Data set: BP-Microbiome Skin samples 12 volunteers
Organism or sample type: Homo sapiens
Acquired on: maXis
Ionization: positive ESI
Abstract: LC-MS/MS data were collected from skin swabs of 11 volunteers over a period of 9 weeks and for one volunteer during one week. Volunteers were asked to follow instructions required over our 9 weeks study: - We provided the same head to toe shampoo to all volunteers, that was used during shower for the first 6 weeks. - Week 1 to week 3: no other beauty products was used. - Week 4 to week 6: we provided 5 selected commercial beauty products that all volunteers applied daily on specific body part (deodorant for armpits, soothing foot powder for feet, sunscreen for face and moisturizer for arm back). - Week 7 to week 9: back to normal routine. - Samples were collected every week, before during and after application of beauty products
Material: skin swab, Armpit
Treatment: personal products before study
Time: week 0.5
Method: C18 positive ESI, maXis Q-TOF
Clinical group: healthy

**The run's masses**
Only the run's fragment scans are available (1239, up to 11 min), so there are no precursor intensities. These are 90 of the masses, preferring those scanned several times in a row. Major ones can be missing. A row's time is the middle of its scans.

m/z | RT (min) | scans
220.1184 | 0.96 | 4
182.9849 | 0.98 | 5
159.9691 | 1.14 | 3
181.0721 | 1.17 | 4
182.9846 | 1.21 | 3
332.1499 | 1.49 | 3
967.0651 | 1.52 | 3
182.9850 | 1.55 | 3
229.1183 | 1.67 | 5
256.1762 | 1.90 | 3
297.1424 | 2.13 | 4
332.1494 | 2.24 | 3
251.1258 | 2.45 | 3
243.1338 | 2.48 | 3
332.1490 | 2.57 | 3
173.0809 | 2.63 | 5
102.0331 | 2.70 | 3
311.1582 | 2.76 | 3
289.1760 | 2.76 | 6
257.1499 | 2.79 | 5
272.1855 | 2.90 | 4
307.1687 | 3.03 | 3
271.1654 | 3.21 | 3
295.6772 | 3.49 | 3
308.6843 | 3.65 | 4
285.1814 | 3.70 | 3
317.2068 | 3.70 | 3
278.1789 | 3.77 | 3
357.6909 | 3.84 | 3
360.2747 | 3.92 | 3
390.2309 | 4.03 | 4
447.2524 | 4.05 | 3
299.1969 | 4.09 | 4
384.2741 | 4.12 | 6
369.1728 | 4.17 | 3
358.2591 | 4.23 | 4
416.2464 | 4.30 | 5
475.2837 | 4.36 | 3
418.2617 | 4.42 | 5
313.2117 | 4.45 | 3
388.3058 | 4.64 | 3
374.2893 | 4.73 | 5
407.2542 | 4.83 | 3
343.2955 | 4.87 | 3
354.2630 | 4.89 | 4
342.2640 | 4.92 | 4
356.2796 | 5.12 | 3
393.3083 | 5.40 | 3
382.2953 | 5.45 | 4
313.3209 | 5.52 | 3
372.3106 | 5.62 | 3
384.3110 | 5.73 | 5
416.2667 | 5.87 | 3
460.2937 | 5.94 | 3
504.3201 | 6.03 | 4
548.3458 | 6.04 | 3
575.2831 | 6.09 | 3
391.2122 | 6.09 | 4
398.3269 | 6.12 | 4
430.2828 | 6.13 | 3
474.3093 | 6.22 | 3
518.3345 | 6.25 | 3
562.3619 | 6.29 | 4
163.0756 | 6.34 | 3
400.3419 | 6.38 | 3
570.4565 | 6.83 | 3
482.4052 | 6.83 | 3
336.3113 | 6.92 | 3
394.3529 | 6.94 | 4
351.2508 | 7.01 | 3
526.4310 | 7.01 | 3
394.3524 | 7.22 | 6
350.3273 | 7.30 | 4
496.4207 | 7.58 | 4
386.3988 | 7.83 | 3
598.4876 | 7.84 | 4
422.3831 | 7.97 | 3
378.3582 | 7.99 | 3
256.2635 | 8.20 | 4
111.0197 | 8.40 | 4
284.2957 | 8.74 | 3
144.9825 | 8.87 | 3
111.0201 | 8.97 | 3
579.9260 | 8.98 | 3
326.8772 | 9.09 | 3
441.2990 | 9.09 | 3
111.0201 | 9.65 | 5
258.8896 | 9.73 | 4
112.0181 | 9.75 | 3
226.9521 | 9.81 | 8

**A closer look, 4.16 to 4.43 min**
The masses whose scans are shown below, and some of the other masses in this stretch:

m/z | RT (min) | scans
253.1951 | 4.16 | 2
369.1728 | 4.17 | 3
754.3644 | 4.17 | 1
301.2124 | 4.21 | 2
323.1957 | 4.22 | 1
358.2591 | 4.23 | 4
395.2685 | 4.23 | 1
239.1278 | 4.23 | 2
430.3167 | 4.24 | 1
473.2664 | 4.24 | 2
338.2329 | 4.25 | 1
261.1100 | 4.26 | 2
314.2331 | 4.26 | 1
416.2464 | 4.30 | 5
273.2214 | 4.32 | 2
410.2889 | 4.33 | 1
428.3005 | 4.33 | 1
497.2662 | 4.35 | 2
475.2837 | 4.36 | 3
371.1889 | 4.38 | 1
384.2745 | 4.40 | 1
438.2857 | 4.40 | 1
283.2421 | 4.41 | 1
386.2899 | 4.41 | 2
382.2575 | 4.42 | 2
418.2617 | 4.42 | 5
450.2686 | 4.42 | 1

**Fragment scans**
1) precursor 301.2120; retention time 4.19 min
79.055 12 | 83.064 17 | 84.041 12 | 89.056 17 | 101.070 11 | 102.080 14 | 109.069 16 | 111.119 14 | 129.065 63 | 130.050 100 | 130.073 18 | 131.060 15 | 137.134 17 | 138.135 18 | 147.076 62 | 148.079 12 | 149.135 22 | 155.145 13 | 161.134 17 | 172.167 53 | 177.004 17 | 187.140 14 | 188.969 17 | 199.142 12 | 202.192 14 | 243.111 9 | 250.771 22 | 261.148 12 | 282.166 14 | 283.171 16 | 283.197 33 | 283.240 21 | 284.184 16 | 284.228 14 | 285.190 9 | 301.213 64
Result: [M+H]+ of C15H28N2O4; probably Gln-C10:0, CCCCCCCCCC(=O)NC(CCC(N)=O)C(=O)O or a near isomer.

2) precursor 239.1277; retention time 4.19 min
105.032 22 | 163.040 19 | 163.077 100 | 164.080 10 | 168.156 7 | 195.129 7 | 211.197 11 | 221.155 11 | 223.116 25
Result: The ion is C13H19O4+. This scan alone may not settle the call. Some main peaks are unassigned, so the spectrum may be mixed.

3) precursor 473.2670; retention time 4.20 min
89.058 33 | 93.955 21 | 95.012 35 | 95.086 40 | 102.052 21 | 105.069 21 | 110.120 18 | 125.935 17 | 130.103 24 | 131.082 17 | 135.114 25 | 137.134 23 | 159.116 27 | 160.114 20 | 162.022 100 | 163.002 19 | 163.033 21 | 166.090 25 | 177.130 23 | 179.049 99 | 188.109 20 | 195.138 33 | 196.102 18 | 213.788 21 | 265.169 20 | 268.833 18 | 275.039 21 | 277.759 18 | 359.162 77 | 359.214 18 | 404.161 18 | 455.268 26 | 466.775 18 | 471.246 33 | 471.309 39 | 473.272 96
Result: By mass alone: 95.086 C7H11+, 89.058 C4H9O2+.

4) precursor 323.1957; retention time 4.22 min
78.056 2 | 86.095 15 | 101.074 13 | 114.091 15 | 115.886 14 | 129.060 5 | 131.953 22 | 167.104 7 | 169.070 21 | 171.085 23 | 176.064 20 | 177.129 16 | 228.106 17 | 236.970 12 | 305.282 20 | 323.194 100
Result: Comes out with scan 1, and together they fit one molecule, C15H28N2O4, as [M+H]+ there and [M+Na]+ here. The ion is then C15H28N2NaO4+.

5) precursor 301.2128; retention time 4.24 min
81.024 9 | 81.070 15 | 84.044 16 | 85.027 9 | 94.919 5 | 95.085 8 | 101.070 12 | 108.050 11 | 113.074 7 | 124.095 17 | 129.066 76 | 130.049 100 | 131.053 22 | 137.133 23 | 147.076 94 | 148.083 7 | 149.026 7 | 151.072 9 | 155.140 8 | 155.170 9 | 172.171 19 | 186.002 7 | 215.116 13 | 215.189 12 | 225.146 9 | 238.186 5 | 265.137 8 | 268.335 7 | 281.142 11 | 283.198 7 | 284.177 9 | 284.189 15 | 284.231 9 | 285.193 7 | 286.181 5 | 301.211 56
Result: Ion C15H29N2O4+, likely [M+H]+ of C15H28N2O4; structure open. Class: Carboxylic acids and derivatives.
Peak formulas, by exact mass:
- 81.070 C6H9+
- 84.044 C4H6NO+
- 95.085 C7H11+
- 101.070 C4H9N2O+
- 129.066 C5H9N2O2+ (C10H20O2 lost)
- 130.049 C5H8NO3+ (C10H21NO lost)
- 137.133 C10H17+ (C5H12N2O4 lost)
- 147.076 C5H11N2O3+ (C10H18O lost)
- 151.072 C4H11N2O4+ (C11H18 lost)
- 225.146 C13H21O3+ (C2H8N2O lost)
- 301.211 C15H29N2O4+ precursor

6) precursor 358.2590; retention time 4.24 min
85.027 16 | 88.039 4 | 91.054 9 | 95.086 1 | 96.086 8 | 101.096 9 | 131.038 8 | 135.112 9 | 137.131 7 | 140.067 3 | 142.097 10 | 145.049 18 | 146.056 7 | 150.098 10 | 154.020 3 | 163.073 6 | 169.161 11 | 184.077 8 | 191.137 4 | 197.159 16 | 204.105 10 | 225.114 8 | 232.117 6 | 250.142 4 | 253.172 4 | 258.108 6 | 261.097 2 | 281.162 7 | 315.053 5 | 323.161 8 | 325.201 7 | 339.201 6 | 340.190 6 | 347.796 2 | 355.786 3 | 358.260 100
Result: By mass alone: 135.112 C5H15N2O2+, 95.086 C7H11+, 91.054 C7H7+, 88.039 C3H6NO2+.

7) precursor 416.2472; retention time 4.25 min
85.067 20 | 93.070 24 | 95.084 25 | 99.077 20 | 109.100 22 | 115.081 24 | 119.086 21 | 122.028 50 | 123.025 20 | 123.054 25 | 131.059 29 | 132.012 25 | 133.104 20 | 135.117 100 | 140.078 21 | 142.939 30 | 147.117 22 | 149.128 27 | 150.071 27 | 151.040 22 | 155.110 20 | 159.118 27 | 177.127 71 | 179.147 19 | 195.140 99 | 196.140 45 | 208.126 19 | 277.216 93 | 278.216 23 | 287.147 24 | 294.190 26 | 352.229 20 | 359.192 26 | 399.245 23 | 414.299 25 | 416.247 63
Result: Ion formula probably C21H38NO5S+.
Peak formulas, by exact mass:
- 93.070 C7H9+
- 109.100 C8H13+
- 119.086 C9H11+
- 122.028 C3H8NO2S+
- 123.025 C7H7S+
- 132.012 C4H6NO2S+
- 133.104 C7H17S+
- 135.117 C10H15+
- 147.117 C11H15+
- 151.040 C8H7O3+
- 159.118 C12H15+
- 177.127 C12H17O+
- 277.216 C18H29O2+ (C3H9NO3S lost)
- 278.216 C14H32NO2S+ (C7H6O3 lost)
- 287.147 C18H23OS+
- 294.190 C17H28NOS+ (C4H10O4 lost)
- 352.229 C20H34NO2S+ (CH2O2 + H2O lost)
- 416.247 C21H38NO5S+ precursor

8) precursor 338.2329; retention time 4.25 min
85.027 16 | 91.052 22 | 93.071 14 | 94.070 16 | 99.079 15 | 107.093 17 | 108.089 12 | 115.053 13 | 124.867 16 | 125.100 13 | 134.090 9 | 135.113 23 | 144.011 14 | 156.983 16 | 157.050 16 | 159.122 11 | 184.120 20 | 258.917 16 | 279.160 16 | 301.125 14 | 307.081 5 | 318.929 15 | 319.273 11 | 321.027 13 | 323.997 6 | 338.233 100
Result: Losses from the precursor: C3H9N to 279.160. By mass alone: 93.071 C7H9+.

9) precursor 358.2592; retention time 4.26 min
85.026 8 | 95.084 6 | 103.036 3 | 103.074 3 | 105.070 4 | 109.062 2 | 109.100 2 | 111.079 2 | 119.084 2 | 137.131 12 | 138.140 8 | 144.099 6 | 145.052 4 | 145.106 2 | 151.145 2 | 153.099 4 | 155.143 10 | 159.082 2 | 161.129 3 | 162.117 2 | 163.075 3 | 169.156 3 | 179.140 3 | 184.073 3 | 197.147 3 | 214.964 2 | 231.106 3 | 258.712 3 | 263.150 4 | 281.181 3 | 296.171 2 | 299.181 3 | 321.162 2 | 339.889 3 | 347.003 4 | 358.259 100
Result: Ion formula probably C19H36NO5+.

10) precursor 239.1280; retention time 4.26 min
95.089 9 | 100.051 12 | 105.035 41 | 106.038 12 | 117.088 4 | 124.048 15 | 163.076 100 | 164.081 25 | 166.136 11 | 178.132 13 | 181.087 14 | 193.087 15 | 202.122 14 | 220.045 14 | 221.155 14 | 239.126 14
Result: Ion C13H19O4+, likely [M+H]+ of C13H18O4; structure open. Class: Benzene and substituted derivatives.
Peak formulas, by exact mass:
- 105.035 C7H5O+ (C6H14O3 lost)
- 163.076 C10H11O2+ (C3H8O2 lost)
- 181.087 C10H13O3+ (C3H6O lost)
- 193.087 C11H13O3+ (C2H6O lost)
- 239.126 C13H19O4+ precursor

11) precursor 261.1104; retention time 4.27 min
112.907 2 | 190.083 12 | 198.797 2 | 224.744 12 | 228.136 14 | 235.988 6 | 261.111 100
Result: Elutes with scan 10, and the two masses fit one molecule, C13H18O4, as [M+H]+ there and [M+Na]+ here. So this ion is probably C13H18NaO4+.

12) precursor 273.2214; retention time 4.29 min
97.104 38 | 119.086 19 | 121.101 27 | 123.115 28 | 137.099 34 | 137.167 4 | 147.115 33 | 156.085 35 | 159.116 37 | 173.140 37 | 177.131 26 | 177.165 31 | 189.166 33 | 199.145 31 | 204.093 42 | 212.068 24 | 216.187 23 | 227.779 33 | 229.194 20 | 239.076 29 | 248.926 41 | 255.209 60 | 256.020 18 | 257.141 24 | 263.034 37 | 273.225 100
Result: By mass alone: 121.101 C9H13+, 119.086 C9H11+.

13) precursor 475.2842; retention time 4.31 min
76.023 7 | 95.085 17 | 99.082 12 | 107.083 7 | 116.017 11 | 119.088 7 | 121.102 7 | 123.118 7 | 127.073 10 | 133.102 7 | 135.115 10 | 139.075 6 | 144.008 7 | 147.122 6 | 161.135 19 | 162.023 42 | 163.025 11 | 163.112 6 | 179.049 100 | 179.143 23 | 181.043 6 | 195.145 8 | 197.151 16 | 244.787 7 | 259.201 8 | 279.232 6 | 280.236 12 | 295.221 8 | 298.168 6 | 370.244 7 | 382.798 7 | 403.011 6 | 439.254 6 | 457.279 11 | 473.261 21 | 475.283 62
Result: Ion C23H43N2O6S+, likely [M+H]+ of C23H42N2O6S; structure open. Class: Carboxylic acids and derivatives. This scan alone may not settle the call.
Peak formulas, by exact mass:
- 76.023 C2H6NS+
- 95.085 C7H11+
- 99.082 C6H11O+
- 107.083 C3H11N2O2+
- 116.017 C4H6NOS+
- 119.088 C6H15S+
- 121.102 C9H13+
- 123.118 C9H15+
- 133.102 C10H13+
- 139.075 C8H11O2+
- 161.135 C9H21S+
- 162.023 C5H8NO3S+
- 163.112 C11H15O+
- 179.143 C12H19O+
- 181.043 C8H9N2OS+
- 259.201 C13H27N2O3+
- 279.232 C18H31O2+ (C5H12N2O4S lost)
- 295.221 C17H31N2S+ (C6H12O6 lost)
- 298.168 C12H28NO5S+ (C11H15NO lost)
- 475.283 C23H43N2O6S+ precursor

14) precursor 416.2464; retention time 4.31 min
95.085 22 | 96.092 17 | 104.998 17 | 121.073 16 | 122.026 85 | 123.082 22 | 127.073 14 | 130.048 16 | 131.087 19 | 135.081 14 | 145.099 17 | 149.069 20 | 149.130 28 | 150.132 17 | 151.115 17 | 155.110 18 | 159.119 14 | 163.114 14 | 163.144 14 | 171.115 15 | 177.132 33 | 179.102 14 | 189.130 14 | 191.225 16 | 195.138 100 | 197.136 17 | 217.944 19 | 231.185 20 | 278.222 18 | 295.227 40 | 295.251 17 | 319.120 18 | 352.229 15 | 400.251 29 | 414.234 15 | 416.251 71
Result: Losses from the precursor: CH2O2 + H2O to 352.229. By mass alone: 135.081 C9H11O+, 131.087 C10H11+, 95.085 C7H11+.

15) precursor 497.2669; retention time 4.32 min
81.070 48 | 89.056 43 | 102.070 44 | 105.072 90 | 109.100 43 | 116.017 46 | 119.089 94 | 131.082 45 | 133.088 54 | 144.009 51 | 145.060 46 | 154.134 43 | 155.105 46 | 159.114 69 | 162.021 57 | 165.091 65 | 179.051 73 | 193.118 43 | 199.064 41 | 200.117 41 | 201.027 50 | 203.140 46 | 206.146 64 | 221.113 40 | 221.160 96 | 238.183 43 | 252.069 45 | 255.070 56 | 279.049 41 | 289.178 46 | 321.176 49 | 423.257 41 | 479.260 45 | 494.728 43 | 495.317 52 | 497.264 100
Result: Appears at about the same time as scan 13, and together they fit one molecule, C23H42N2O6S, as [M+H]+ there and [M+Na]+ here. From this scan alone: Ion formula probably C25H41N2O6S+. This scan alone may not settle the call.
Peak formulas, by exact mass:
- 81.070 C6H9+
- 105.072 C5H13S+
- 109.100 C8H13+
- 116.017 C4H6NOS+
- 119.089 C6H15S+
- 131.082 C5H11N2O2+
- 145.060 C5H9N2O3+
- 155.105 C9H15O2+
- 162.021 C5H8NO3S+
- 165.091 C10H13O2+
- 179.051 C10H11OS+
- 193.118 C7H17N2O4+
- 199.064 C6H15O5S+
- 203.140 C9H19N2O3+
- 221.113 C8H17N2O5+
- 252.069 C12H14NO3S+
- 255.070 C12H15O4S+
- 289.178 C18H25O3+
- 423.257 C24H39O4S+ (CH2N2O2 lost)
- 479.260 C25H39N2O5S+ (H2O lost)
- 497.264 C25H41N2O6S+ precursor

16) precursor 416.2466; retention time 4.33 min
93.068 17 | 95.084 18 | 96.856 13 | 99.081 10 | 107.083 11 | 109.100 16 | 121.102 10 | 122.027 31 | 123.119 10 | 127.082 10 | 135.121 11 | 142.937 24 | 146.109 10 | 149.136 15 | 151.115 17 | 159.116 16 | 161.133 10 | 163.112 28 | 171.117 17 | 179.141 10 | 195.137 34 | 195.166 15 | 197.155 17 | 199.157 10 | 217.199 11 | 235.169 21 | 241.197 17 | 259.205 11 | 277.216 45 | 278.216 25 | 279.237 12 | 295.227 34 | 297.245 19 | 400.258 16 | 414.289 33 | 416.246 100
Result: Formula candidates: C21H38NO5S+, score 0.34. By mass alone: 171.117 C13H15+, 161.133 C12H17+, 121.102 C9H13+, 99.081 C6H11O+.

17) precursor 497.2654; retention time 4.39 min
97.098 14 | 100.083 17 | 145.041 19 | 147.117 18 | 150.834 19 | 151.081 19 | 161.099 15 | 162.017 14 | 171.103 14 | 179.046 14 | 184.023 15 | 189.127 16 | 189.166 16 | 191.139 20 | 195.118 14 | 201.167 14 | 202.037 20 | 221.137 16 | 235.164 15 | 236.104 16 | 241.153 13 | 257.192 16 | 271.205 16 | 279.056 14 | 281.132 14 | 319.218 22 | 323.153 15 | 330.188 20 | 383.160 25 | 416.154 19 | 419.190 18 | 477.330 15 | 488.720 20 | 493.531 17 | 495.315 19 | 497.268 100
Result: Appears at about the same time as scan 13, and together they fit one molecule, C23H42N2O6S, as [M+H]+ there and [M+Na]+ here. Going by this scan only: Tentatively LTD4, CCCCCC=CCC=CC=CC=CC(SCC(N)C(=O)NCC(=O)O)C(O)CCCC(=O)O or a related isomer (C25H40N2O6S, [M+H]+). This scan alone may not settle the call.
Peak formulas, by exact mass:
- 147.117 C11H15+
- 161.099 C8H17OS+
- 171.103 C9H15O3+
- 179.046 C8H7N2O3+
- 189.127 C13H17O+
- 189.166 C11H25S+
- 191.139 C8H19N2O3+
- 201.167 C12H25S+
- 202.037 C4H12NO6S+
- 235.164 C10H23N2O4+
- 241.153 C12H21N2O3+
- 257.192 C15H29OS+
- 271.205 C19H27O+
- 281.132 C14H21N2O2S+
- 323.153 C14H27O6S+ (C11H14N2 lost)
- 383.160 C18H27N2O5S+ (C7H14O lost)
- 419.190 C23H31O5S+
- 497.268 C25H41N2O6S+ precursor

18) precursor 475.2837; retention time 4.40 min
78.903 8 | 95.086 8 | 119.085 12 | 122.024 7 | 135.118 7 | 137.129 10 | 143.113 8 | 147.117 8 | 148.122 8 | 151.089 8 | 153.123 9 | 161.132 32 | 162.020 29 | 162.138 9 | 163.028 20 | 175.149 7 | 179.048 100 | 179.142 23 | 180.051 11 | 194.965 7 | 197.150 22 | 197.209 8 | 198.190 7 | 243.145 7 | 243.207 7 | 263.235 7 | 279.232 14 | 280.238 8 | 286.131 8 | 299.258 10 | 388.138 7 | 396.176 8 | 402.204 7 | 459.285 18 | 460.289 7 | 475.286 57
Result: Ion C23H43N2O6S+, likely [M+H]+ of C23H42N2O6S; structure open. Class: Carboxylic acids and derivatives. This scan alone may not settle the call.
Peak formulas, by exact mass:
- 95.086 C7H11+
- 119.085 C9H11+
- 122.024 C6H4NO2+
- 135.118 C10H15+
- 147.117 C11H15+
- 151.089 C5H15N2OS+
- 161.132 C12H17+
- 175.149 C13H19+
- 179.142 C12H19O+
- 243.207 C13H27N2O2+
- 279.232 C18H31O2+ (C5H12N2O4S lost)
- 299.258 C18H35O3+ (C5H8N2O3S lost)
- 475.286 C23H43N2O6S+ precursor

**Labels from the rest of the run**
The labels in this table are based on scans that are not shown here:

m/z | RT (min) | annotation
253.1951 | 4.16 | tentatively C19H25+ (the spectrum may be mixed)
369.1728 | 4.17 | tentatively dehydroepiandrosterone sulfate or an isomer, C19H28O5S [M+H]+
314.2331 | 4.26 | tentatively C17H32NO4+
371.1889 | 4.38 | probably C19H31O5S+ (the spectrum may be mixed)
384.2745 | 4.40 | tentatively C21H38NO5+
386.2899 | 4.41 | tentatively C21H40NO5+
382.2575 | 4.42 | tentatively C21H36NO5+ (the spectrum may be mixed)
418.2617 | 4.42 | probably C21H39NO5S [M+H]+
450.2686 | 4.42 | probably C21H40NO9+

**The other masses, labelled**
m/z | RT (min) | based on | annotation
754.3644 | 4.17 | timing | probably [2M+NH4]+ of the molecule that gives 369.1728 (tentatively dehydroepiandrosterone sulfate or an isomer)
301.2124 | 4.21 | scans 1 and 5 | likely Gln-C10:0 or an isomer, C15H28N2O4 [M+H]+
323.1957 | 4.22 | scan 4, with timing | probably [M+Na]+ of the molecule that gives 301.2124 (likely Gln-C10:0 or an isomer)
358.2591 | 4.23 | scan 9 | tentatively C19H36NO5+
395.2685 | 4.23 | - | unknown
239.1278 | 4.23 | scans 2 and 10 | probably C13H18O4 [M+H]+
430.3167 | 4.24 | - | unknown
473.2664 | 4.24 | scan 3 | unknown
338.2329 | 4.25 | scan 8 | unknown
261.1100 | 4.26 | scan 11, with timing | probably [M+Na]+ of the molecule that gives 239.1278 (C13H18O4)
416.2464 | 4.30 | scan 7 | tentatively C21H38NO5S+
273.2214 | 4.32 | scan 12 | unknown
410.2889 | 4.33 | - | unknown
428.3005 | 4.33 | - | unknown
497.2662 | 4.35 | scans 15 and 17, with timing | tentatively LTD4 or an isomer, C25H40N2O6S [M+H]+, though it may just be [M+Na]+ of the molecule that gives 475.2837 (C23H42N2O6S)
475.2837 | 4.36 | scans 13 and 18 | probably C23H42N2O6S [M+H]+
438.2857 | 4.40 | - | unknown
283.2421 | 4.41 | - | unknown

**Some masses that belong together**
- At 4.17 min, 2 masses probably come from one molecule, tentatively dehydroepiandrosterone sulfate or an isomer (C19H28O5S): 369.1728 [M+H]+ and 754.3644 [2M+NH4]+.
- At 4.21 min, 2 masses probably come from one molecule, likely Gln-C10:0 or an isomer (C15H28N2O4): 301.2124 [M+H]+ and 323.1957 [M+Na]+.
- At 4.23 min, 2 masses probably come from one molecule, C13H18O4: 239.1278 [M+H]+ and 261.1100 [M+Na]+.